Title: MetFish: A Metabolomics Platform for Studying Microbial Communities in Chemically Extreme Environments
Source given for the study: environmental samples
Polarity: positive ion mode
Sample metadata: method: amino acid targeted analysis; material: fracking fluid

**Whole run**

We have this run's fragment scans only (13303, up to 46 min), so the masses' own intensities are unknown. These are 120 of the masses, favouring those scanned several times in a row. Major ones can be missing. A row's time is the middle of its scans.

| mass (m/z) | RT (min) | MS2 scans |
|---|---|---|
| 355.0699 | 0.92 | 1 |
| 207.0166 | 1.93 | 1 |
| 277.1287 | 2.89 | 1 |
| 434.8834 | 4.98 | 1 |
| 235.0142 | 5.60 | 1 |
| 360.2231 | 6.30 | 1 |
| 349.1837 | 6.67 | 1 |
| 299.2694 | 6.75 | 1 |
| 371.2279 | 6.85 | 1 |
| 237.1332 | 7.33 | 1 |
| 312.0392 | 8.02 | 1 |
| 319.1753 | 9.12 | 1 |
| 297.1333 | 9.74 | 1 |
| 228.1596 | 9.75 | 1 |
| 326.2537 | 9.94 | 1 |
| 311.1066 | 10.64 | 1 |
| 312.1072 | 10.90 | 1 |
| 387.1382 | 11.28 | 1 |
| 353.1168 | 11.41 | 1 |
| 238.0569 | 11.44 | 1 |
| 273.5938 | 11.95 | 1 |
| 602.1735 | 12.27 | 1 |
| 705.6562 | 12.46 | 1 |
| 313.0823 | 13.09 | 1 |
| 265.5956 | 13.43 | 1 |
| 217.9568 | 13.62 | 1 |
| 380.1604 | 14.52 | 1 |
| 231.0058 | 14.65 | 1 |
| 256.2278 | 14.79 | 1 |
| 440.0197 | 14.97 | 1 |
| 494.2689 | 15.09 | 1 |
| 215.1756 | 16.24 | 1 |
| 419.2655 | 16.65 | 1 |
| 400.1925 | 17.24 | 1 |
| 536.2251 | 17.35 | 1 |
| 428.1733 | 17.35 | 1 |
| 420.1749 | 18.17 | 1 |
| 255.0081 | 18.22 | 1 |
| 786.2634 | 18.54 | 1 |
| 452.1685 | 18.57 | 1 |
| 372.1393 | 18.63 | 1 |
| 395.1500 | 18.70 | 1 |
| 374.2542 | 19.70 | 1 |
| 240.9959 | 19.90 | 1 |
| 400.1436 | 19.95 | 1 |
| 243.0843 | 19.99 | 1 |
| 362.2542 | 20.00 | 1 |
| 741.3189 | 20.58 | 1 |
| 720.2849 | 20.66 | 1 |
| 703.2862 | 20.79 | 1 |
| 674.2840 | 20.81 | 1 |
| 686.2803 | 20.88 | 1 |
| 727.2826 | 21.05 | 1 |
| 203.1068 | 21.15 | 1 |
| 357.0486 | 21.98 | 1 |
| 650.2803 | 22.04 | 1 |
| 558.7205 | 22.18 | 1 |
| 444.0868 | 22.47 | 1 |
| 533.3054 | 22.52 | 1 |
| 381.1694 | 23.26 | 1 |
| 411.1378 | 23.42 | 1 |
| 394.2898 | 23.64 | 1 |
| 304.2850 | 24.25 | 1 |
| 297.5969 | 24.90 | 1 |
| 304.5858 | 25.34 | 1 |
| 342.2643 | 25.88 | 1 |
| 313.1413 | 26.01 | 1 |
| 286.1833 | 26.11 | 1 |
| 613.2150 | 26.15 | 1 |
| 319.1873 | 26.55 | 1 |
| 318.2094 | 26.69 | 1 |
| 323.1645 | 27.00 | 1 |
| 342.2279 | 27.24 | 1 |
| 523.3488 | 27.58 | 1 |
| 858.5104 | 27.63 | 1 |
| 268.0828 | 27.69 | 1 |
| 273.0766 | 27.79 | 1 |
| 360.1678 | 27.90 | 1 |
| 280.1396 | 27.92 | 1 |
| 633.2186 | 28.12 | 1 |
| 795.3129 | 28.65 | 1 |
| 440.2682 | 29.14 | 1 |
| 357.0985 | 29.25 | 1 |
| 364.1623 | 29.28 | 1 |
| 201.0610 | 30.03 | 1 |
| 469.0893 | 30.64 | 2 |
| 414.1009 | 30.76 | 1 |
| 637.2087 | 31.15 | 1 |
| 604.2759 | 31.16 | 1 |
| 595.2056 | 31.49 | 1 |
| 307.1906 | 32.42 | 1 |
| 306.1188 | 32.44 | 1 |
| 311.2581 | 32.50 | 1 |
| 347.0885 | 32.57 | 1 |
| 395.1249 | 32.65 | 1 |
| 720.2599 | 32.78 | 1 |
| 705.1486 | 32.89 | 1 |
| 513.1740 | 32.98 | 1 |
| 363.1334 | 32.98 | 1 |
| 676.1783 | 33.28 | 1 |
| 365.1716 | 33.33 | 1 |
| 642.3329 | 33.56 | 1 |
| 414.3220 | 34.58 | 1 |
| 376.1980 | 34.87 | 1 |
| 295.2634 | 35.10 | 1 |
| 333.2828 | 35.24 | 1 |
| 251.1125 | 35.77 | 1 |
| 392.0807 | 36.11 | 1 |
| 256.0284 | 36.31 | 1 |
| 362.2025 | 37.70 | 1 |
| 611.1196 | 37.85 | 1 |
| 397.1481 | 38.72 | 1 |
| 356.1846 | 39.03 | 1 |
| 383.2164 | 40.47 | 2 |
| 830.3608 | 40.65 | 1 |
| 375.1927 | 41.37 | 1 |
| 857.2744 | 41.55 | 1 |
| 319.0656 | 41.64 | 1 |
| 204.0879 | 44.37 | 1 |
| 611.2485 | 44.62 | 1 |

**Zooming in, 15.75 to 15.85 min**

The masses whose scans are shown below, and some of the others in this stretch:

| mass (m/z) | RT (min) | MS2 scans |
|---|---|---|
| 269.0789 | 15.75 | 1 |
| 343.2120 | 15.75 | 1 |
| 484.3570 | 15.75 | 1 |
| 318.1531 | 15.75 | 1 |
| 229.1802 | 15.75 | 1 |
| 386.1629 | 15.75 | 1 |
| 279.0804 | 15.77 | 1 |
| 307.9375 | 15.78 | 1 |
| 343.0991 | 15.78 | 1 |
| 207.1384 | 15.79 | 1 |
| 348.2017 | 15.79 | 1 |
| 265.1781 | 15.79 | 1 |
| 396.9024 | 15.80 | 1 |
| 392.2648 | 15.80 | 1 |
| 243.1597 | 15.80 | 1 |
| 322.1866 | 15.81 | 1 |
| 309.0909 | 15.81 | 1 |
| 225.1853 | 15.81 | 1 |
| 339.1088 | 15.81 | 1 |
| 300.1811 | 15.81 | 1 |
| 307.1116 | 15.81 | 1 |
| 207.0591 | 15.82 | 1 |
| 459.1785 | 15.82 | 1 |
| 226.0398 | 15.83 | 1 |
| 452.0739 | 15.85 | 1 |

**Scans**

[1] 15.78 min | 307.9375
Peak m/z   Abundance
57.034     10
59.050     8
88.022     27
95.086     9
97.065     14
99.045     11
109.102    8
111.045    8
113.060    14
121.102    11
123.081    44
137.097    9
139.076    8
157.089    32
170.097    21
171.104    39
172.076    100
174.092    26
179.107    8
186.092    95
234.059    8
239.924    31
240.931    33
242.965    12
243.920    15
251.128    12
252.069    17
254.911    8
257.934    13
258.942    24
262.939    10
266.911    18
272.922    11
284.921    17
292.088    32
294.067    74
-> By mass alone: 99.045 C5H7O2+, 97.065 C6H9O+, 95.086 C7H11+, 59.050 C3H7O+, 57.034 C3H5O+.

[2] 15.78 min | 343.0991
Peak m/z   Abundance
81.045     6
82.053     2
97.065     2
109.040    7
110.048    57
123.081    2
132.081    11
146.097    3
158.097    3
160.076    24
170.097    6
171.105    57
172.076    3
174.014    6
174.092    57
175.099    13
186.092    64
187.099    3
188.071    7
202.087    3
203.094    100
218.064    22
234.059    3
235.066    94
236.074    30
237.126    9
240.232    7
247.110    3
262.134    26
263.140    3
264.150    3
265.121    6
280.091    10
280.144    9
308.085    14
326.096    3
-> By mass alone: 132.081 C9H10N+, 109.040 C5H5N2O+, 81.045 C4H5N2+.

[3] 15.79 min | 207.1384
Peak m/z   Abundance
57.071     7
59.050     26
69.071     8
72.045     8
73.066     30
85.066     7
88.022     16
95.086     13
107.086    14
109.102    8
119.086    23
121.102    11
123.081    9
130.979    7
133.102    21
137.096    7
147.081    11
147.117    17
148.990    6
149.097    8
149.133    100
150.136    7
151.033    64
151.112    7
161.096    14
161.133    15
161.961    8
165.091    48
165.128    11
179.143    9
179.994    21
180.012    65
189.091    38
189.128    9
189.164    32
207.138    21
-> Ion formula C13H19O2+; adduct and structure open. Confidence 0.98.
Peaks:
57.071 = C4H9+
59.050 = C3H7O+
69.071 = C5H9+
73.066 = C4H9O+
85.066 = C5H9O+
95.086 = C7H11+
107.086 = C8H11+
109.102 = C8H13+
119.086 = C9H11+
121.102 = C9H13+
123.081 = C8H11O+
133.102 = C10H13+
137.096 = C9H13O+
147.081 = C10H11O+
147.117 = C11H15+
149.097 = C10H13O+
149.133 = C11H17+
151.112 = C10H15O+
161.096 = C11H13O+
161.133 = C12H17+
165.091 = C10H13O2+
165.128 = C11H17O+
179.143 = C12H19O+
189.128 = C13H17O+
207.138 = precursor
Candidates for C13H18O2 [M+H]+, with the chance of each:
4-Oxo-b-ionone, CC(=O)C=CC1=C(C)C(=O)CCC1(C)C, p=0.10
CC1=C2CCCCC(=O)C2(C)CCC1=O, p=0.03
not listed, p=0.87

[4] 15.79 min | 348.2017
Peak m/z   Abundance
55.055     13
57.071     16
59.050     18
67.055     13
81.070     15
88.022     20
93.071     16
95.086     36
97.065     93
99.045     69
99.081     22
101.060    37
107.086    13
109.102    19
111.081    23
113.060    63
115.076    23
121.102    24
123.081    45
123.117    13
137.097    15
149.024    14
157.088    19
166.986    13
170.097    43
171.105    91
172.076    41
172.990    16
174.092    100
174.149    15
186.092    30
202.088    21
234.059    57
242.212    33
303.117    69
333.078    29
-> Candidate ion formulas, none certain: C16H30NO7+, score 0.66. Assuming C16H30NO7+: fragments: 242.212 C14H28NO2+, 186.092 C12H12NO+, 174.149 C9H20NO2+, 172.076 C11H10NO+, 149.024 C8H5O3+, 137.097 C9H13O+, 123.117 C9H15+, 123.081 C8H11O+, 121.102 C9H13+, 115.076 C6H11O2+, 113.060 C6H9O2+, 111.081 C7H11O+, 109.102 C8H13+, 107.086 C8H11+, 101.060 C5H9O2+, 99.081 C6H11O+, 99.045 C5H7O2+, 97.065 C6H9O+, 95.086 C7H11+, 93.071 C7H9+, 81.070 C6H9+, 67.055 C5H7+, 59.050 C3H7O+, 57.071 C4H9+, 55.055 C4H7+.

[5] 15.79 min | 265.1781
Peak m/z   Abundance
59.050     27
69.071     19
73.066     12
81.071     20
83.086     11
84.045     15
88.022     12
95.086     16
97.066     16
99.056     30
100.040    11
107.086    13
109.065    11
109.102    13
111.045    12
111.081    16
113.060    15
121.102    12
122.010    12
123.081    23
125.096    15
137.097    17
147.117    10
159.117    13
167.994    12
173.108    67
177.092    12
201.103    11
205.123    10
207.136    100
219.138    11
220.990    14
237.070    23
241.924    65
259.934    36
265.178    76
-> By mass alone: 147.117 C11H15+, 113.060 C6H9O2+, 111.081 C7H11O+, 109.102 C8H13+, 97.066 C6H9O+, 95.086 C7H11+, 83.086 C6H11+, 81.071 C6H9+, 73.066 C4H9O+, 69.071 C5H9+, 59.050 C3H7O+.

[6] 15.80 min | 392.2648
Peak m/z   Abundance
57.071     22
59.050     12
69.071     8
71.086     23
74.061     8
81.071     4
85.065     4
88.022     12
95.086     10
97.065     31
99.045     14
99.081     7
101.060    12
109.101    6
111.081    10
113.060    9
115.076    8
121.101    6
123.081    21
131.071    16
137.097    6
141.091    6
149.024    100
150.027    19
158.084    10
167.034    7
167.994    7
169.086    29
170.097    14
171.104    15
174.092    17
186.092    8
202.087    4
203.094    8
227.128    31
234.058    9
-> By mass alone: 137.097 C9H13O+, 123.081 C8H11O+, 121.101 C9H13+, 115.076 C6H11O2+, 111.081 C7H11O+, 109.101 C8H13+, 101.060 C5H9O2+, 99.081 C6H11O+, 99.045 C5H7O2+, 97.065 C6H9O+, 95.086 C7H11+, 74.061 C3H8NO+, 71.086 C5H11+, 69.071 C5H9+, 59.050 C3H7O+, 57.071 C4H9+.

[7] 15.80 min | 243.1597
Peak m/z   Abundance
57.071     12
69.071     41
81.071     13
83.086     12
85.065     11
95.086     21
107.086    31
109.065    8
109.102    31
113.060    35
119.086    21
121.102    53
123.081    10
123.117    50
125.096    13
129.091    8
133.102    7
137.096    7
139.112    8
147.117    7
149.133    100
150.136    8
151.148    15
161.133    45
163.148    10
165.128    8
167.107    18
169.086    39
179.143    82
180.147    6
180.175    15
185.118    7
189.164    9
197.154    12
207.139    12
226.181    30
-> Ion formula C13H23O4+; adduct and structure open. Confidence 1.00.
Peaks:
57.071 = C4H9+
69.071 = C5H9+
81.071 = C6H9+
83.086 = C6H11+
85.065 = C5H9O+
95.086 = C7H11+
107.086 = C8H11+
109.065 = C7H9O+
109.102 = C8H13+
113.060 = C6H9O2+
119.086 = C9H11+
121.102 = C9H13+
123.081 = C8H11O+
123.117 = C9H15+
125.096 = C8H13O+
129.091 = C7H13O2+
133.102 = C10H13+
137.096 = C9H13O+
139.112 = C9H15O+
147.117 = C11H15+
149.133 = C11H17+
151.148 = C11H19+
161.133 = C12H17+
163.148 = C12H19+
165.128 = C11H17O+
167.107 = C10H15O2+
169.086 = C9H13O3+
179.143 = C12H19O+
185.118 = C10H17O3+
197.154 = C12H21O2+
207.139 = C13H19O2+

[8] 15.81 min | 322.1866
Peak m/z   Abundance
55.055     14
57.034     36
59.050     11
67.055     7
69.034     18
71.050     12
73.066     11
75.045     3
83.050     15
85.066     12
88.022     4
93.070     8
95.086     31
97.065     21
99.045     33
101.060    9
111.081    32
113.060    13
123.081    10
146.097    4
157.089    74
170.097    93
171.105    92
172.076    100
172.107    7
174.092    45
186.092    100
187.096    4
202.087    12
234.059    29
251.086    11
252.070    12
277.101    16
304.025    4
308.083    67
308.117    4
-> Tentative composition C14H28NO7+. Confidence 0.66.
Peaks:
55.055 = C4H7+
57.034 = C3H5O+
59.050 = C3H7O+
67.055 = C5H7+
69.034 = C4H5O+
71.050 = C4H7O+
73.066 = C4H9O+
83.050 = C5H7O+
85.066 = C5H9O+
93.070 = C7H9+
95.086 = C7H11+
97.065 = C6H9O+
99.045 = C5H7O2+
101.060 = C5H9O2+
111.081 = C7H11O+
113.060 = C6H9O2+
123.081 = C8H11O+
157.089 = C11H11N+•
172.076 = C11H10NO+

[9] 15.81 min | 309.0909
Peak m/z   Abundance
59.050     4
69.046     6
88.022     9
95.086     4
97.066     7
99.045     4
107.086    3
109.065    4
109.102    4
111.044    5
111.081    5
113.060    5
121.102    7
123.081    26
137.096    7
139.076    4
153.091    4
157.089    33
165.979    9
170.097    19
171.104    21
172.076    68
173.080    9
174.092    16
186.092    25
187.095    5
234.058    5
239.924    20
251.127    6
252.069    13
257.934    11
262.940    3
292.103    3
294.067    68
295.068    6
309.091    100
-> [M+H]+ of C14H16N2O4S; best candidate, uncertain: CN(C)c1cccc2c(S(=O)(=O)NCC(=O)O)cccc12. Confidence 0.55.
Peaks:
59.050 = C3H7O+
69.046 = C3H5N2+
88.022 = C3H6NS+
95.086 = C7H11+
97.066 = C6H9O+
99.045 = C5H7O2+
107.086 = C8H11+
109.065 = C7H9O+
109.102 = C8H13+
111.044 = C6H7O2+
111.081 = C7H11O+
113.060 = C6H9O2+
121.102 = C9H13+
123.081 = C8H11O+
137.096 = C9H13O+
139.076 = C8H11O2+
153.091 = C9H13O2+
157.089 = C11H11N+•
172.076 = C11H10NO+
186.092 = C12H12NO+
252.069 = C12H14NO3S+
294.067 = C13H14N2O4S+•
309.091 = precursor
Candidates for C14H16N2O4S [M+H]+, with the chance of each:
CN(C)c1cccc2c(S(=O)(=O)NCC(=O)O)cccc12, p=0.55
not listed, p=0.45

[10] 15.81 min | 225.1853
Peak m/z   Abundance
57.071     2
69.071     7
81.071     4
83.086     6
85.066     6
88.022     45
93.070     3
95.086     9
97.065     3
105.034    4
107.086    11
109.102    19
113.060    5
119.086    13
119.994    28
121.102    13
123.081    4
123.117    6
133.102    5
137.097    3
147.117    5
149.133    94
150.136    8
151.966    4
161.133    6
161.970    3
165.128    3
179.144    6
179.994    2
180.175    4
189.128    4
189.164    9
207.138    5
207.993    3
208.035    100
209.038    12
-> Tentative composition C14H25O2+.

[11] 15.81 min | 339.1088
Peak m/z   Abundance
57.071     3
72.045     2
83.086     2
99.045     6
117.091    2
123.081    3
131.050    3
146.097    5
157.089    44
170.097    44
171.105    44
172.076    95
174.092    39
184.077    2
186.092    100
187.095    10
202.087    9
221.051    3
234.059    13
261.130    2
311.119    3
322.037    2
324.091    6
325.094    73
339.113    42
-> Candidate ion formulas, none certain: C17H15N4O4+, score 0.26. By mass alone: 146.097 C10H12N+, 99.045 C5H7O2+.

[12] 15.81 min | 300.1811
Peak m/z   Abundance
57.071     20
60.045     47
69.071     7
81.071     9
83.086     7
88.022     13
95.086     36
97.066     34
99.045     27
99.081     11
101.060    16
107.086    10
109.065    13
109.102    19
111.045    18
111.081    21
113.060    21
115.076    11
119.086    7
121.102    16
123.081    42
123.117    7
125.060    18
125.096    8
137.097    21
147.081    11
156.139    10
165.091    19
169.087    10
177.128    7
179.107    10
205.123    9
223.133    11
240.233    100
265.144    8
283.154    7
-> Ion formula C15H26NO5+; adduct and structure open. Confidence 0.98.
Peaks:
57.071 = C4H9+
69.071 = C5H9+
81.071 = C6H9+
83.086 = C6H11+
95.086 = C7H11+
97.066 = C6H9O+
99.045 = C5H7O2+
99.081 = C6H11O+
101.060 = C5H9O2+
107.086 = C8H11+
109.065 = C7H9O+
109.102 = C8H13+
111.045 = C6H7O2+
111.081 = C7H11O+
113.060 = C6H9O2+
115.076 = C6H11O2+
119.086 = C9H11+
121.102 = C9H13+
123.081 = C8H11O+
123.117 = C9H15+
125.060 = C7H9O2+
125.096 = C8H13O+
137.097 = C9H13O+
147.081 = C10H11O+
156.139 = C9H18NO+
165.091 = C10H13O2+
169.087 = C9H13O3+
177.128 = C12H17O+
179.107 = C11H15O2+
205.123 = C13H17O2+
223.133 = C13H19O3+

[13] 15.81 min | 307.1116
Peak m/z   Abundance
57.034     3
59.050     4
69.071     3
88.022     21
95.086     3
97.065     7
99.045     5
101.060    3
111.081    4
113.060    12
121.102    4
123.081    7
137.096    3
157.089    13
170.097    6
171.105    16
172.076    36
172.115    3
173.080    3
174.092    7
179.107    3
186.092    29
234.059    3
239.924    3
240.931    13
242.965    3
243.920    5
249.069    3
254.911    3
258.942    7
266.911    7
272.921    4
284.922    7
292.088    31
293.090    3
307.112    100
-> Candidate ion formulas, none certain: C15H19N2O3S+, score 0.71. If right, neutral C15H18N2O3S, [M+H]+. Assuming C15H19N2O3S+: fragment formulas: 234.059 C12H12NO2S+, 186.092 C12H12NO+, 179.107 C11H15O2+, 172.076 C11H10NO+, 137.096 C9H13O+, 123.081 C8H11O+, 121.102 C9H13+, 113.060 C6H9O2+, 111.081 C7H11O+, 101.060 C5H9O2+, 99.045 C5H7O2+, 97.065 C6H9O+, 95.086 C7H11+, 88.022 C3H6NS+, 69.071 C5H9+, 59.050 C3H7O+, 57.034 C3H5O+.

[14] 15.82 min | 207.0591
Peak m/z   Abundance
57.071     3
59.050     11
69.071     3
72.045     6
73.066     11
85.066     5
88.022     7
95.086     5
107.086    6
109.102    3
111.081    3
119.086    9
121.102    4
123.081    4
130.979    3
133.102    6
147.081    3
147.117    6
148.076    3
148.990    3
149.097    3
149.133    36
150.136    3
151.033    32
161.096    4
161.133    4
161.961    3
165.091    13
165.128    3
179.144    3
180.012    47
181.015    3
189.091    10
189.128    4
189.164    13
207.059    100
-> By mass alone: 119.086 C9H11+, 107.086 C8H11+, 95.086 C7H11+, 69.071 C5H9+.

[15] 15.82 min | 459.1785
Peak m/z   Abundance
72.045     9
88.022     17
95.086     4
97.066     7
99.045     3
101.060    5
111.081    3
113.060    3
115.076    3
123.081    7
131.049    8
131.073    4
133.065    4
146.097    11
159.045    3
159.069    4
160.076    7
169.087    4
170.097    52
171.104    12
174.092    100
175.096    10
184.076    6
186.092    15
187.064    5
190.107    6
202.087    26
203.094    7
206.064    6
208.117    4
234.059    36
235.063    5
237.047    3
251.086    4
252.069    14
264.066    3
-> By mass alone: 146.097 C10H12N+, 123.081 C8H11O+, 97.066 C6H9O+, 72.045 C3H6NO+.

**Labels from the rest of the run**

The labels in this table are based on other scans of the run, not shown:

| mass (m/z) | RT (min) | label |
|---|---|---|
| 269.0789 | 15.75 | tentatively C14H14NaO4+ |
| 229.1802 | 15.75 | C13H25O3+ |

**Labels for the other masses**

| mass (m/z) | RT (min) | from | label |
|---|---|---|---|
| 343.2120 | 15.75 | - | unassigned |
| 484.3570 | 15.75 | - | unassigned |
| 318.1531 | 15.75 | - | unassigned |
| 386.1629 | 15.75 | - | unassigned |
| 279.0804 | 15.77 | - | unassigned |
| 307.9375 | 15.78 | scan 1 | unassigned |
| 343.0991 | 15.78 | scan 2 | unassigned |
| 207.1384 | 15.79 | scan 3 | C13H19O2+ |
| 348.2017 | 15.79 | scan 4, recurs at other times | unassigned (perhaps background, or a peak's tail) |
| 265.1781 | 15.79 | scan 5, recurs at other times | unassigned (perhaps background, or a peak's tail) |
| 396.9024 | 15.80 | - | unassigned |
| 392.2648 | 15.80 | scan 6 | unassigned |
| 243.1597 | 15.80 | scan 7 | C13H23O4+ |
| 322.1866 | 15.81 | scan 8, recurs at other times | tentatively C14H28NO7+ (perhaps background, or a peak's tail) |
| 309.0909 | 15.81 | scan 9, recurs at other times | tentatively CN(C)c1cccc2c(S(=O)(=O)NCC(=O)O)cccc12, C14H16N2O4S [M+H]+ (perhaps background, or a peak's tail) |
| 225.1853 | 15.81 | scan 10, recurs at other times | tentatively C14H25O2+ (perhaps background, or a peak's tail) |
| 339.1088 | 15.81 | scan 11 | unassigned |
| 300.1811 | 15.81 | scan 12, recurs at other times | C15H26NO5+ (perhaps background, or a peak's tail) |
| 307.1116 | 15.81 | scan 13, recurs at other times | unassigned (perhaps background, or a peak's tail) |
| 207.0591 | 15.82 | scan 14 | unassigned |
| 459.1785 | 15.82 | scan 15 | unassigned |
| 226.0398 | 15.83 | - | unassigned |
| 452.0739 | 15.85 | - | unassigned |